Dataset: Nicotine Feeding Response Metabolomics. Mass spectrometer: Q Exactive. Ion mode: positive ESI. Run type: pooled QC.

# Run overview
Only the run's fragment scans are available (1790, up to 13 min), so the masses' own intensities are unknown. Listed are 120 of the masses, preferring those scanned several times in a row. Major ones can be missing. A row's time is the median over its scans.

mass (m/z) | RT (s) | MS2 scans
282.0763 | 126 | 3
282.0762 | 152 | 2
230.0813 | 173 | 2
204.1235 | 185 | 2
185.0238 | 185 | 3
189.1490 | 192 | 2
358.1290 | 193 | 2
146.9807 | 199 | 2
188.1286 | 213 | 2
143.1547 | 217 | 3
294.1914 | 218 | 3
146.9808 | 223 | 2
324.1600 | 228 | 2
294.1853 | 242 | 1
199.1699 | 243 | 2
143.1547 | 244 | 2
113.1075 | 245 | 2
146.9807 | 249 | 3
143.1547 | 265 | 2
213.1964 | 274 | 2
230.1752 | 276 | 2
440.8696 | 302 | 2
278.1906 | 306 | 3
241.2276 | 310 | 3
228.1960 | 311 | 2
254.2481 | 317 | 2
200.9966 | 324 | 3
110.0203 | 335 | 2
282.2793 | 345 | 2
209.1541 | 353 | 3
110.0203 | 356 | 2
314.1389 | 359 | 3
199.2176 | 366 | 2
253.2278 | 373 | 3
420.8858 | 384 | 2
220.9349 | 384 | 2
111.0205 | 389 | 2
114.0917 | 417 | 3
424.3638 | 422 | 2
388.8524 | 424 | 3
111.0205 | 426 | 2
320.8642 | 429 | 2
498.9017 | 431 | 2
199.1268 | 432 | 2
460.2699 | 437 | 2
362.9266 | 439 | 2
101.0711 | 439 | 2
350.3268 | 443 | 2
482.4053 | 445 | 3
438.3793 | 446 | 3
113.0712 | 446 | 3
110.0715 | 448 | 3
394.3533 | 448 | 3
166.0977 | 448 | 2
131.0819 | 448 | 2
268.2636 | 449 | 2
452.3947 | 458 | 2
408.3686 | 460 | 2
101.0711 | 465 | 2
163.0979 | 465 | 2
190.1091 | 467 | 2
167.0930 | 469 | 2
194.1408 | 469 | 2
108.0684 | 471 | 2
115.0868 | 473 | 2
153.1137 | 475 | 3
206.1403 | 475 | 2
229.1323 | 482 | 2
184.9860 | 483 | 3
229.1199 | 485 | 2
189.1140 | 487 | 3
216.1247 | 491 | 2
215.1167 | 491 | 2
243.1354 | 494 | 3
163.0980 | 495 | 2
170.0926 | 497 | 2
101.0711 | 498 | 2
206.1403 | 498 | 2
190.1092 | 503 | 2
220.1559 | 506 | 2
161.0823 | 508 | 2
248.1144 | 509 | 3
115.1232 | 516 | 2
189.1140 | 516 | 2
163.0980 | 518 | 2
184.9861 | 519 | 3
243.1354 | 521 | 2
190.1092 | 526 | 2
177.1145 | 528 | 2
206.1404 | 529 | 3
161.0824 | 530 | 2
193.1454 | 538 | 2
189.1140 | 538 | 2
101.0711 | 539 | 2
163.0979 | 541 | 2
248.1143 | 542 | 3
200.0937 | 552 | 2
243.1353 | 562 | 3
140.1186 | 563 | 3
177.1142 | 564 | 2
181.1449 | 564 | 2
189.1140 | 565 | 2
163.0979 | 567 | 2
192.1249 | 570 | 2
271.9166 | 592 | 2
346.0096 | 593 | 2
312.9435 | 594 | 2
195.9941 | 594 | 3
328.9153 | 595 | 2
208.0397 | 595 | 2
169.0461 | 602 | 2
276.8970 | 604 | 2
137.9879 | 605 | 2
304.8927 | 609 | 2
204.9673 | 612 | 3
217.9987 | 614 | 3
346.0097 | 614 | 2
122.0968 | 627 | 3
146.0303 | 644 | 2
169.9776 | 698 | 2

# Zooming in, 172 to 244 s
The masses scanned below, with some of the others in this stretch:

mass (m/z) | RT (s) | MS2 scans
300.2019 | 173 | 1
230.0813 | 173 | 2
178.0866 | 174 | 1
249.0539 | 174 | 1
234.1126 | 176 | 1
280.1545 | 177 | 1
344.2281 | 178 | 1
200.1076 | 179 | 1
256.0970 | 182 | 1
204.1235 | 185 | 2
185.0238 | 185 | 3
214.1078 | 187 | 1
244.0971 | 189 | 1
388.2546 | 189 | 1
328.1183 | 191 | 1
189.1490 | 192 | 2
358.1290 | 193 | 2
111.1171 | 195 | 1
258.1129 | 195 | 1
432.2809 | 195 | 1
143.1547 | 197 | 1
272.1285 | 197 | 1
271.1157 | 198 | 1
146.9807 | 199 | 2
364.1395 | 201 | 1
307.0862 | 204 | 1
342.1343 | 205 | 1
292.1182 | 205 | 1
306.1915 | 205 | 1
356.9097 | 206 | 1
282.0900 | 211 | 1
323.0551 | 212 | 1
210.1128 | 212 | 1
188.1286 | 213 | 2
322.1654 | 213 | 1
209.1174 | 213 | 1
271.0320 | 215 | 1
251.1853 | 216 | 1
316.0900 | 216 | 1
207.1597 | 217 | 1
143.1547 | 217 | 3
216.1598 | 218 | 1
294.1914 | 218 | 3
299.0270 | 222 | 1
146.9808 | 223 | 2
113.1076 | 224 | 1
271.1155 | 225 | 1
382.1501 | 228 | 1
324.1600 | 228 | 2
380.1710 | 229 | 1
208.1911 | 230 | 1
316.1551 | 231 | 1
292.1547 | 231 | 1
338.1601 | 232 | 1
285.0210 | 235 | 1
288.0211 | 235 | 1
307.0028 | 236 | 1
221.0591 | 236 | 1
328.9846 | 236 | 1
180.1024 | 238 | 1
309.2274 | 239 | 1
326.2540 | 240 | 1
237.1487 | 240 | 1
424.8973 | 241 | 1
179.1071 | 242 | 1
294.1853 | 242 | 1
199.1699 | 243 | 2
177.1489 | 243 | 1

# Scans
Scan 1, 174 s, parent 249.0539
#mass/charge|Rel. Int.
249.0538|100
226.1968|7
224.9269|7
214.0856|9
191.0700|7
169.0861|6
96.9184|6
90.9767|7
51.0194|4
Best ion formula, uncertain: C11H10ClN4O+. A better scan would help confirm this.

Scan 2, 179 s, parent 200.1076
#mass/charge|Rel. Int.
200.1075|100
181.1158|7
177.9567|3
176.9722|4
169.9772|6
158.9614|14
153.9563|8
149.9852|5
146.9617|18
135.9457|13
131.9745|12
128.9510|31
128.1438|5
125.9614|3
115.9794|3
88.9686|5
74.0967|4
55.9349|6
Reads as inorganic or metal-containing ion. Confidence 0.80.

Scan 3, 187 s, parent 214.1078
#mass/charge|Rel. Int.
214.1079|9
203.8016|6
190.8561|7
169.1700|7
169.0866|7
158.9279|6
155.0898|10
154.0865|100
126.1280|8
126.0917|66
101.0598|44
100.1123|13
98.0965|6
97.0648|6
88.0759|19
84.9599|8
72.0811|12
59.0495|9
Ion C10H16NO4+, likely [M+H]+ of C10H15NO4; structure open. Confidence 0.88.
Peaks: 214.1079 C10H16NO4+ (precursor); 169.0866 C9H13O3+ (CH3NO lost); 154.0865 C8H12NO2+ (C2H4O2 lost); 126.1280 C8H16N+ (C2O4 lost); 126.0917 C7H12NO+ (C3H4O3 lost); 101.0598 C5H9O2+; 100.1123 C6H14N+; 98.0965 C6H12N+; 97.0648 C6H9O+; 88.0759 C4H10NO+; 72.0811 C4H10N+; 59.0495 C3H7O+

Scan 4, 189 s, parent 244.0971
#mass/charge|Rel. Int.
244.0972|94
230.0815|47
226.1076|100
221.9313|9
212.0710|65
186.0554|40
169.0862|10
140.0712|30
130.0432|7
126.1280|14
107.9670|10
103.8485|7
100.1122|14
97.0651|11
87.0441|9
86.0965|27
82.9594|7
The ion is C14H14NO3+. Confidence 0.99.
Peaks: 244.0972 C14H14NO3+ (precursor); 230.0815 C13H12NO3+ (CH2 lost); 212.0710 C13H10NO2+ (CH4O lost); 186.0554 C11H8NO2+ (C3H6O lost); 140.0712 C7H10NO2+; 97.0651 C6H9O+; 87.0441 C4H7O2+

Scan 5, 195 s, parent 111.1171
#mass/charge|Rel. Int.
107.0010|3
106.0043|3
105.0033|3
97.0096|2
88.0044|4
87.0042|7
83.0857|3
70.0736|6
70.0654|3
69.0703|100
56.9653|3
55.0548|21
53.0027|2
Ion C8H15+, likely [M+H-H2O]+ of C8H16O; structure open. A better scan would help confirm this. Confidence 0.85.
Candidates for C8H16O [M+H-H2O]+, with the chance of each: 1-Octen-3-ol, C=CC(O)CCCCC: 0.22; something else: 0.78
Peaks: 69.0703 C5H9+ (C3H6 lost); 55.0548 C4H7+ (C4H8 lost)

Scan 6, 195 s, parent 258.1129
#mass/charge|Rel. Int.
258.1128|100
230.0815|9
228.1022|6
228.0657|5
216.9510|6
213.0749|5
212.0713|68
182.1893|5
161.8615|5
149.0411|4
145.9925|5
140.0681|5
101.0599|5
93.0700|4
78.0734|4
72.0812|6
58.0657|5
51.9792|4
Ion C15H16NO3+, likely [M+H]+ of C15H15NO3; structure open. Confidence 0.74.
Peaks: 258.1128 C15H16NO3+ (precursor); 230.0815 C13H12NO3+ (C2H4 lost); 228.1022 C14H14NO2+ (CH2O lost); 228.0657 C13H10NO3+ (C2H6 lost); 212.0713 C13H10NO2+ (C2H6O lost); 101.0599 C5H9O2+; 93.0700 C7H9+; 72.0812 C4H10N+; 58.0657 C3H8N+

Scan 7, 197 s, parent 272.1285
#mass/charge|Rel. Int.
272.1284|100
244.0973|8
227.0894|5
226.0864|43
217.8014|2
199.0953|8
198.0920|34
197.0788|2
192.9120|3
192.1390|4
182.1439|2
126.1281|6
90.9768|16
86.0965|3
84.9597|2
Ion C16H18NO3+, likely [M+H]+ of C16H17NO3; structure open. Confidence 0.76.
Peaks: 272.1284 C16H18NO3+ (precursor); 244.0973 C14H14NO3+ (C2H4 lost); 226.0864 C14H12NO2+ (C2H6O lost); 198.0920 C13H12NO+ (C3H6O2 lost); 86.0965 C5H12N+

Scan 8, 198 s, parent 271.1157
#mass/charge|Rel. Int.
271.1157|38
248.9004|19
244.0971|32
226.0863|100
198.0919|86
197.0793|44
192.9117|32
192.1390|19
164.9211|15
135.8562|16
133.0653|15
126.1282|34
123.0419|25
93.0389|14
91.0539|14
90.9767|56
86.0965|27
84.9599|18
Small ions: 91.0539 C7H7+, 86.0965 C5H12N+. Possible markers: 86.0965 (leucine or isoleucine immonium). No confident formula. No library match.

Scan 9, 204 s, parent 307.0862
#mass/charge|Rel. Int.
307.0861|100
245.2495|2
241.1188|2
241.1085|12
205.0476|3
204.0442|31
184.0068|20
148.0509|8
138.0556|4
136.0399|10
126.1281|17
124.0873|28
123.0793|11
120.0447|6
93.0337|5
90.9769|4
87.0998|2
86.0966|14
[M+H]+ of C13H14N4O3S, probably Cc1cc(C)nc(NS(=O)(=O)c2ccc(NC=O)cc2)n1. Confidence 0.70. Class: Benzene and substituted derivatives.
Candidates for C13H14N4O3S [M+H]+, with the chance of each: Cc1cc(C)nc(NS(=O)(=O)c2ccc(NC=O)cc2)n1: 0.70; something else: 0.30
Peaks: 307.0861 C13H15N4O3S+ (precursor); 241.1085 C13H13N4O+ (H2O2S lost); 204.0442 C6H10N3O3S+; 184.0068 C7H6NO3S+; 148.0509 C7H6N3O+; 138.0556 C7H8NO2+; 136.0399 C7H6NO2+; 124.0873 C6H10N3+; 123.0793 C6H9N3+•; 120.0447 C7H6NO+; 93.0337 C6H5O+

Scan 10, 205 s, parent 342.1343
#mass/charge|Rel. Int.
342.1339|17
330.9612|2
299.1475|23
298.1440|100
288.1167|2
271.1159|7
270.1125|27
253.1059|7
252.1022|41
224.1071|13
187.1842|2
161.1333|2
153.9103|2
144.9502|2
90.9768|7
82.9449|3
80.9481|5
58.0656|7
Losses from the precursor: CO2 to 298.1440. Ranked ion formulas (unconfirmed): C19H20NO5+, score 0.85. Top candidate: [M+H]+ of C19H19NO5. Assuming C19H20NO5+: peaks explained: 298.1440 C18H20NO3+, 270.1125 C16H16NO3+, 252.1022 C16H14NO2+, 224.1071 C15H14NO+, 58.0656 C3H8N+. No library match.

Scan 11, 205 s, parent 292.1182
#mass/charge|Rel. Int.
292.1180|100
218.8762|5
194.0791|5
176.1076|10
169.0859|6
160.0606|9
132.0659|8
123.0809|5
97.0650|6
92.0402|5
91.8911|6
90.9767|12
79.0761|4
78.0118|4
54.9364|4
Best ion formula, uncertain: C15H18NO5+. A better scan would help confirm this.

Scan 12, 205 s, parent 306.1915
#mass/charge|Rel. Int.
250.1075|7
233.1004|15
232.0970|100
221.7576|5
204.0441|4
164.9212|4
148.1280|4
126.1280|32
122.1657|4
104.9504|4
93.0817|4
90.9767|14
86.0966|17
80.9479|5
The ion is C14H28NO6+. A better scan would help confirm this. Some main peaks are unassigned, so the spectrum may be mixed.

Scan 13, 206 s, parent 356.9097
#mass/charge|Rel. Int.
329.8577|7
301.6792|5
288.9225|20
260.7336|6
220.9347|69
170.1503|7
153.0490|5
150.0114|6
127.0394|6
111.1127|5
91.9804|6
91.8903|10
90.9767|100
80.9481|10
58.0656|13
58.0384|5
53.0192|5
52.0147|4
Small ions: 127.0394 C6H7O3+, 58.0656 C3H8N+. No confident formula. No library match.

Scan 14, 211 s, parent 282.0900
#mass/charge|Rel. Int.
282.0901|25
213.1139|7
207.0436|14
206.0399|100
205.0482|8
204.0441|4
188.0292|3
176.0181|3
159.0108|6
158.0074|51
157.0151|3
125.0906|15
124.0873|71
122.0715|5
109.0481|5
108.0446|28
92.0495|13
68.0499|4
Small ions: 124.0873 C6H10N3+, 108.0446 C6H6NO+, 92.0495 C6H6N+. No confident formula. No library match.

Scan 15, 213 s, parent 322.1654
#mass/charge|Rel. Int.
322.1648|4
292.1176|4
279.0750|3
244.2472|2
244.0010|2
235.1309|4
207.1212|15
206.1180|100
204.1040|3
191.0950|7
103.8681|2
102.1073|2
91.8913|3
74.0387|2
Ranked ion formulas (unconfirmed): C17H24NO5+, score 0.68. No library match.

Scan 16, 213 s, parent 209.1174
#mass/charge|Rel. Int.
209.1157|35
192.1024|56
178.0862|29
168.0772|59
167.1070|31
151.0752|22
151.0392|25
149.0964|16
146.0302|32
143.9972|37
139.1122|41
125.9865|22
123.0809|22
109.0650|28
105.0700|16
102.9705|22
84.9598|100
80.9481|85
Best ion formula, uncertain: C12H17O3+. Some main peaks are unassigned, so the spectrum may be mixed.

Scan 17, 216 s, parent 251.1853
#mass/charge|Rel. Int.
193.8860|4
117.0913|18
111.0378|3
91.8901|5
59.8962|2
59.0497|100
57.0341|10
[M+H]+ of C12H26O5; best candidate, uncertain: Tetrapropylene glycol, CC(O)COC(C)COC(C)COC(C)CO. Confidence 0.52. Class: Organooxygen compounds.
Candidates for C12H26O5 [M+H]+, with the chance of each: Tetrapropylene glycol, CC(O)COC(C)COC(C)COC(C)CO: 0.52; CC(O)COCC(C)OC(C)COCC(C)O: 0.07; 1-[2-[2-(2-hydroxypropoxy)propoxy]propoxy]propan-2-ol, CC(O)COCC(C)OCC(C)OCC(C)O: 0.06; 3-[3-[3-(3-hydroxypropoxy)propoxy]propoxy]propan-1-ol, OCCCOCCCOCCCOCCCO: 0.04; something else: 0.31
Peaks: 117.0913 C6H13O2+; 59.0497 C3H7O+; 57.0341 C3H5O+

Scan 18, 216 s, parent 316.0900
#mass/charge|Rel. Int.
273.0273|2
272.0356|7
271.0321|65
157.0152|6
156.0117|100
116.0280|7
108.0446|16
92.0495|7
Losses from the precursor: C2H7N to 271.0321. Small ions: 108.0446 C6H6NO+, 92.0495 C6H6N+. No confident formula. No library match.

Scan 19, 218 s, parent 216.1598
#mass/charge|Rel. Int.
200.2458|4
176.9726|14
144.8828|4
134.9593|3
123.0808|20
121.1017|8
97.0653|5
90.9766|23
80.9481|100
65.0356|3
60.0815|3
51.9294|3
Best ion formula, uncertain: C11H22NO3+. Some main peaks are unassigned, so the spectrum may be mixed.

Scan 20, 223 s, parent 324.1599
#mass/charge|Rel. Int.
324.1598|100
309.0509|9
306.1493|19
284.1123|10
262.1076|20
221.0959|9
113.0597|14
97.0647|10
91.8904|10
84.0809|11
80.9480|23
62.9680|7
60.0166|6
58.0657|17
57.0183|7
Best ion formula, uncertain: C20H22NO3+.

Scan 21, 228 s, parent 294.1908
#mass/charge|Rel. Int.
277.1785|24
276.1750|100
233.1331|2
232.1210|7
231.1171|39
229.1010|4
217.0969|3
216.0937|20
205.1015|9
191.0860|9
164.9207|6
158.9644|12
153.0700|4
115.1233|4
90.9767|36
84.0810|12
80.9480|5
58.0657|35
Small ions: 84.0810 C5H10N+, 58.0657 C3H8N+. No confident formula. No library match.

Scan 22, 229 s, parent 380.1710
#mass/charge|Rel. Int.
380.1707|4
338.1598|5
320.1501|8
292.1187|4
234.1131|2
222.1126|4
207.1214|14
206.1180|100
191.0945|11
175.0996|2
Ion C19H26NO7+, likely [M+H]+ of C19H25NO7; structure open. Confidence 0.76.
Peaks: 380.1707 C19H26NO7+ (precursor); 338.1598 C17H24NO6+ (C2H2O lost); 320.1501 C17H22NO5+ (C2H4O2 lost); 292.1187 C15H18NO5+ (C4H8O2 lost); 206.1180 C12H16NO2+; 191.0945 C11H13NO2+•

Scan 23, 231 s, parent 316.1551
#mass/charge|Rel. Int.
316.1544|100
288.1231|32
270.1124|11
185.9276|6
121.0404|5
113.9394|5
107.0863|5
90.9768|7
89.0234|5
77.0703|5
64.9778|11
Best ion formula, uncertain: C18H22NO4+. Confidence 0.76.
Candidates for C18H23NO5 [M+H-H2O]+, with the chance of each: CCOC(=O)C1=C(C)NC(C)=C(C(=O)OCC)C1c1ccc(C)o1: 0.13; something else: 0.87
Peaks: 316.1544 C18H22NO4+ (precursor); 288.1231 C16H18NO4+ (C2H4 lost); 270.1124 C16H16NO3+ (C2H6O lost); 107.0863 C8H11+; 89.0234 C3H5O3+

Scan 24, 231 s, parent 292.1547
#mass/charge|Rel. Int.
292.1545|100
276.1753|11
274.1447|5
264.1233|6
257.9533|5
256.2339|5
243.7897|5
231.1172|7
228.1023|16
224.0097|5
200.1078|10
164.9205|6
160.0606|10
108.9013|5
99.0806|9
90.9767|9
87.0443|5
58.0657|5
Best ion formula, uncertain: C16H22NO4+. Confidence 0.87.
Peaks: 292.1545 C16H22NO4+ (precursor); 274.1447 C16H20NO3+ (H2O lost); 264.1233 C14H18NO4+ (C2H4 lost); 228.1023 C14H14NO2+; 200.1078 C13H14NO+ (C3H8O3 lost); 160.0606 C6H10NO4+; 99.0806 C6H11O+; 87.0443 C4H7O2+; 58.0657 C3H8N+

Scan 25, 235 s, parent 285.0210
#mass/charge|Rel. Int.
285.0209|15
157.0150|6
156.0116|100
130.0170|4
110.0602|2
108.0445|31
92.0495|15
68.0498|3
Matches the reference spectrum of Sulfachloropyridazine. Formula C10H9ClN4O2S, ion [M+H]+, structure Nc1ccc(S(=O)(=O)Nc2ccc(Cl)nn2)cc1. The spectrum does not separate it from Sulfaclozine (Nc1ccc(S(=O)(=O)Nc2cncc(Cl)n2)cc1).
Peaks: 285.0209 C10H10ClN4O2S+ (precursor); 156.0116 C6H6NO2S+; 130.0170 C4H5ClN3+; 110.0602 C6H8NO+; 108.0445 C6H6NO+; 92.0495 C6H6N+

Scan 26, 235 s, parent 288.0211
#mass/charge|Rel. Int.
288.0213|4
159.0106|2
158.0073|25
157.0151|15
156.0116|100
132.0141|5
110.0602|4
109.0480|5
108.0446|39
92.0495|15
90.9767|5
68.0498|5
[M+H]+ of C10H10ClN3O3S; best candidate, uncertain: Cc1onc(NS(=O)(=O)c2ccc(N)cc2)c1Cl. Confidence 0.67.
Candidates for C10H10ClN3O3S [M+H]+, with the chance of each: Cc1onc(NS(=O)(=O)c2ccc(N)cc2)c1Cl: 0.67; something else: 0.33
Peaks: 288.0213 C10H11ClN3O3S+ (precursor); 156.0116 C6H6NO2S+; 110.0602 C6H8NO+; 108.0446 C6H6NO+; 92.0495 C6H6N+; 68.0498 C4H6N+

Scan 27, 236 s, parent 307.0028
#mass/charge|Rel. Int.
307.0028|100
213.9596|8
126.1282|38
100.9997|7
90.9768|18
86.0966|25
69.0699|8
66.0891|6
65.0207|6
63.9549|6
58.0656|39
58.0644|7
Comes out with scan 25, and together they fit one molecule, C10H9ClN4O2S, as [M+H]+ there and [M+Na]+ here. So this ion is probably C10H9ClN4NaO2S+.

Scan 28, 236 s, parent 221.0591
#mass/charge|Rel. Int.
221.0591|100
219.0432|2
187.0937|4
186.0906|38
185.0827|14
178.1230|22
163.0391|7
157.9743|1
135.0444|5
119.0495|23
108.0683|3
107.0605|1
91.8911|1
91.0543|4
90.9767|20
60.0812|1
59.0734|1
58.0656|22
The ion is C10H10ClN4+. A better scan would help confirm this.

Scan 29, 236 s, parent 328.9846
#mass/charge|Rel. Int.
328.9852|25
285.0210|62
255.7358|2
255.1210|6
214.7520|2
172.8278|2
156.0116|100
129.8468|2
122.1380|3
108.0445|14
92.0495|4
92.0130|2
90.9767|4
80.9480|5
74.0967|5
Comes out with scan 25, and the two masses fit one molecule, C10H9ClN4O2S, as [M+H]+ there and [M+2Na-H]+ here. Without that clue: Small ions: 108.0445 C6H6NO+, 74.0967 C4H12N+. No confident formula. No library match.

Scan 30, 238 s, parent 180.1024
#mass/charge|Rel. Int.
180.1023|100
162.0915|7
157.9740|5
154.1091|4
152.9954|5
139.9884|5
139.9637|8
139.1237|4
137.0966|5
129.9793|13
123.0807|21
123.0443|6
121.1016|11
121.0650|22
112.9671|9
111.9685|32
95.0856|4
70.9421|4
Ion C10H14NO2+, likely [M+H]+ of C10H13NO2; structure open.

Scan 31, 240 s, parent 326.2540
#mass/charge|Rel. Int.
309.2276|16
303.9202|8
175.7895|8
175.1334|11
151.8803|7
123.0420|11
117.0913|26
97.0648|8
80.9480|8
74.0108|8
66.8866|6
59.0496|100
[M+NH4]+ of C15H32O6; best candidate, uncertain: PPG (5), CC(O)COC(C)COC(C)COC(C)COC(C)CO. Confidence 0.68. Class: Organooxygen compounds.
Candidates for C15H32O6 [M+NH4]+, with the chance of each: PPG (5), CC(O)COC(C)COC(C)COC(C)COC(C)CO: 0.68; OCCCOCCCOCCCOCCCOCCCO: 0.09; CC(O)COCC(C)OC(C)COCC(C)OC(C)CO: 0.03; something else: 0.20
Peaks: 309.2276 C15H33O6+ (NH3 lost); 175.1334 C9H19O3+; 117.0913 C6H13O2+; 97.0648 C6H9O+; 59.0496 C3H7O+

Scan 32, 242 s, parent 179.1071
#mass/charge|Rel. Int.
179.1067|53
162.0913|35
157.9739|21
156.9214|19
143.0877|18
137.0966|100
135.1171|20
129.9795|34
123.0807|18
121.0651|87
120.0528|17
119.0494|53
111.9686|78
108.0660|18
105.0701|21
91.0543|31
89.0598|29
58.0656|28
Ion C11H15O2+, likely [M+H]+ of C11H14O2; structure open. Confidence 0.81.
Candidates for C11H14O2 [M+H]+, with the chance of each: Pestalafuranone F, CC=CC1=C(C=CCC)COC1=O: 0.19; 4-(4-Methoxyphenyl)-2-butanone, COc1ccc(CCC(C)=O)cc1: 0.12; 2-but-3-enyl-4-[(E)-prop-1-enyl]-2H-furan-5-one, C=CCCC1C=C(C=CC)C(=O)O1 (in silico): 0.03; something else: 0.66
Peaks: 179.1067 C11H15O2+ (precursor); 137.0966 C9H13O+ (C2H2O lost); 135.1171 C10H15+ (CO2 lost); 123.0807 C8H11O+ (C3H4O lost); 121.0651 C8H9O+ (C3H6O lost); 119.0494 C8H7O+ (C3H8O lost); 105.0701 C8H9+ (C3H6O2 lost); 91.0543 C7H7+ (C4H8O2 lost)

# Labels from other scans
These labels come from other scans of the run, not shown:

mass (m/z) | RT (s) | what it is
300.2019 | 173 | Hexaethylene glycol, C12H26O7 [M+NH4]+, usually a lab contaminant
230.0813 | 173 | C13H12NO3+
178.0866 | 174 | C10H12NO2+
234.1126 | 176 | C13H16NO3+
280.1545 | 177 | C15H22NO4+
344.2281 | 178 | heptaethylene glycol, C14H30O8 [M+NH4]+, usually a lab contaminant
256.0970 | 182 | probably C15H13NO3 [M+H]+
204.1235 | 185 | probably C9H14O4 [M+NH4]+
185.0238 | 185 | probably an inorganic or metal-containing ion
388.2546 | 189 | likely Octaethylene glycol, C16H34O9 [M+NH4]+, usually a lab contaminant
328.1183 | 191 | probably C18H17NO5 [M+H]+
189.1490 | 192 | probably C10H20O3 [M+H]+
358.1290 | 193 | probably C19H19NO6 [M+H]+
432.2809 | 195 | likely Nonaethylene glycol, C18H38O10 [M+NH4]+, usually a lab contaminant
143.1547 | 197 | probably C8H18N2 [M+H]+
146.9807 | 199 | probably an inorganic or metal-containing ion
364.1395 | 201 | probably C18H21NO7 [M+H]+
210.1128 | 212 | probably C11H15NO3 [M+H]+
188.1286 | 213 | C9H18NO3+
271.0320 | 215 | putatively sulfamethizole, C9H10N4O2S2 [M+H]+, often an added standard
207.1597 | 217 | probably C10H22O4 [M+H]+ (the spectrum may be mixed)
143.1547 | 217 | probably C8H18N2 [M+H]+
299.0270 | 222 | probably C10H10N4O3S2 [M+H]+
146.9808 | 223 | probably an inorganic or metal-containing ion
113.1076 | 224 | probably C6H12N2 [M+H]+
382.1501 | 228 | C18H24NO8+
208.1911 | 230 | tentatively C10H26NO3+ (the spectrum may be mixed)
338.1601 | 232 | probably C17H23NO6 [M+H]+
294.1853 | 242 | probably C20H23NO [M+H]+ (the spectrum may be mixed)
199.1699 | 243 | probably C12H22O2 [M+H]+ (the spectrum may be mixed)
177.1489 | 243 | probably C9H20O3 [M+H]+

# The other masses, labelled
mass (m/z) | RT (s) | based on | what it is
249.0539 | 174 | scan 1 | tentatively C11H10ClN4O+
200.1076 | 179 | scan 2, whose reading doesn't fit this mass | not assigned
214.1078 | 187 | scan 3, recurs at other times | probably C10H15NO4 [M+H]+ (perhaps background, or a peak's tail)
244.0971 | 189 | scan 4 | C14H14NO3+
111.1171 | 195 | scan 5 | probably C8H16O [M+H-H2O]+
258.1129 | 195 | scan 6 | probably C15H15NO3 [M+H]+
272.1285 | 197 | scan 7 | probably C16H17NO3 [M+H]+
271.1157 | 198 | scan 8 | not assigned
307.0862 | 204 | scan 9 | likely Cc1cc(C)nc(NS(=O)(=O)c2ccc(NC=O)cc2)n1, C13H14N4O3S [M+H]+
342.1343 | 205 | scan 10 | not assigned
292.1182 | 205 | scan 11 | tentatively C15H18NO5+
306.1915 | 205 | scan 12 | probably C14H28NO6+ (the spectrum may be mixed)
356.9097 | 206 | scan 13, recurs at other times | not assigned (perhaps background, or a peak's tail)
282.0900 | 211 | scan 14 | not assigned
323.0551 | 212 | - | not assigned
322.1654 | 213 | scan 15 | not assigned
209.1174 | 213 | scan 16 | tentatively C12H17O3+ (the spectrum may be mixed)
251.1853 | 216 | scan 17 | tentatively Tetrapropylene glycol, C12H26O5 [M+H]+, usually a lab contaminant
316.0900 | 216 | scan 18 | not assigned
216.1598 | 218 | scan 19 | tentatively C11H22NO3+ (the spectrum may be mixed)
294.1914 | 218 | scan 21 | not assigned
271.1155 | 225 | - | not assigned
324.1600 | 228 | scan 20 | tentatively C20H22NO3+
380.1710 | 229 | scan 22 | probably C19H25NO7 [M+H]+
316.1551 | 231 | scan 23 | tentatively C18H22NO4+
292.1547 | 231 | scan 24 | tentatively C16H22NO4+
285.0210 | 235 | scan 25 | putatively Sulfachloropyridazine or an isomer, C10H9ClN4O2S [M+H]+, often an added standard
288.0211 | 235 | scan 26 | tentatively Cc1onc(NS(=O)(=O)c2ccc(N)cc2)c1Cl, C10H10ClN3O3S [M+H]+, often an added standard
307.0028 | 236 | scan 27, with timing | probably [M+Na]+ of the molecule that gives 285.0210 (putatively Sulfachloropyridazine or an isomer), often an added standard
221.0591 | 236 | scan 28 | probably C10H10ClN4+
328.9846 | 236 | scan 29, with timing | probably [M+2Na-H]+ of the molecule that gives 285.0210 (putatively Sulfachloropyridazine or an isomer), often an added standard
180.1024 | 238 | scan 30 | probably C10H13NO2 [M+H]+
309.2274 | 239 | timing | probably [M+H]+ of the molecule that gives 326.2540 (tentatively PPG (5)), usually a lab contaminant
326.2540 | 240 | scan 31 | tentatively PPG (5), C15H32O6 [M+NH4]+, usually a lab contaminant
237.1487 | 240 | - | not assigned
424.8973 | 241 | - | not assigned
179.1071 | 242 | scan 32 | probably C11H14O2 [M+H]+

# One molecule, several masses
- At 235 s, 3 masses probably come from one molecule, putatively Sulfachloropyridazine or an isomer (C10H9ClN4O2S), often an added standard: 285.0210 [M+H]+, 307.0028 [M+Na]+ and 328.9846 [M+2Na-H]+.
- At 240 s, 2 masses probably come from one molecule, tentatively PPG (5) (C15H32O6), usually a lab contaminant: 326.2540 [M+NH4]+ and 309.2274 [M+H]+.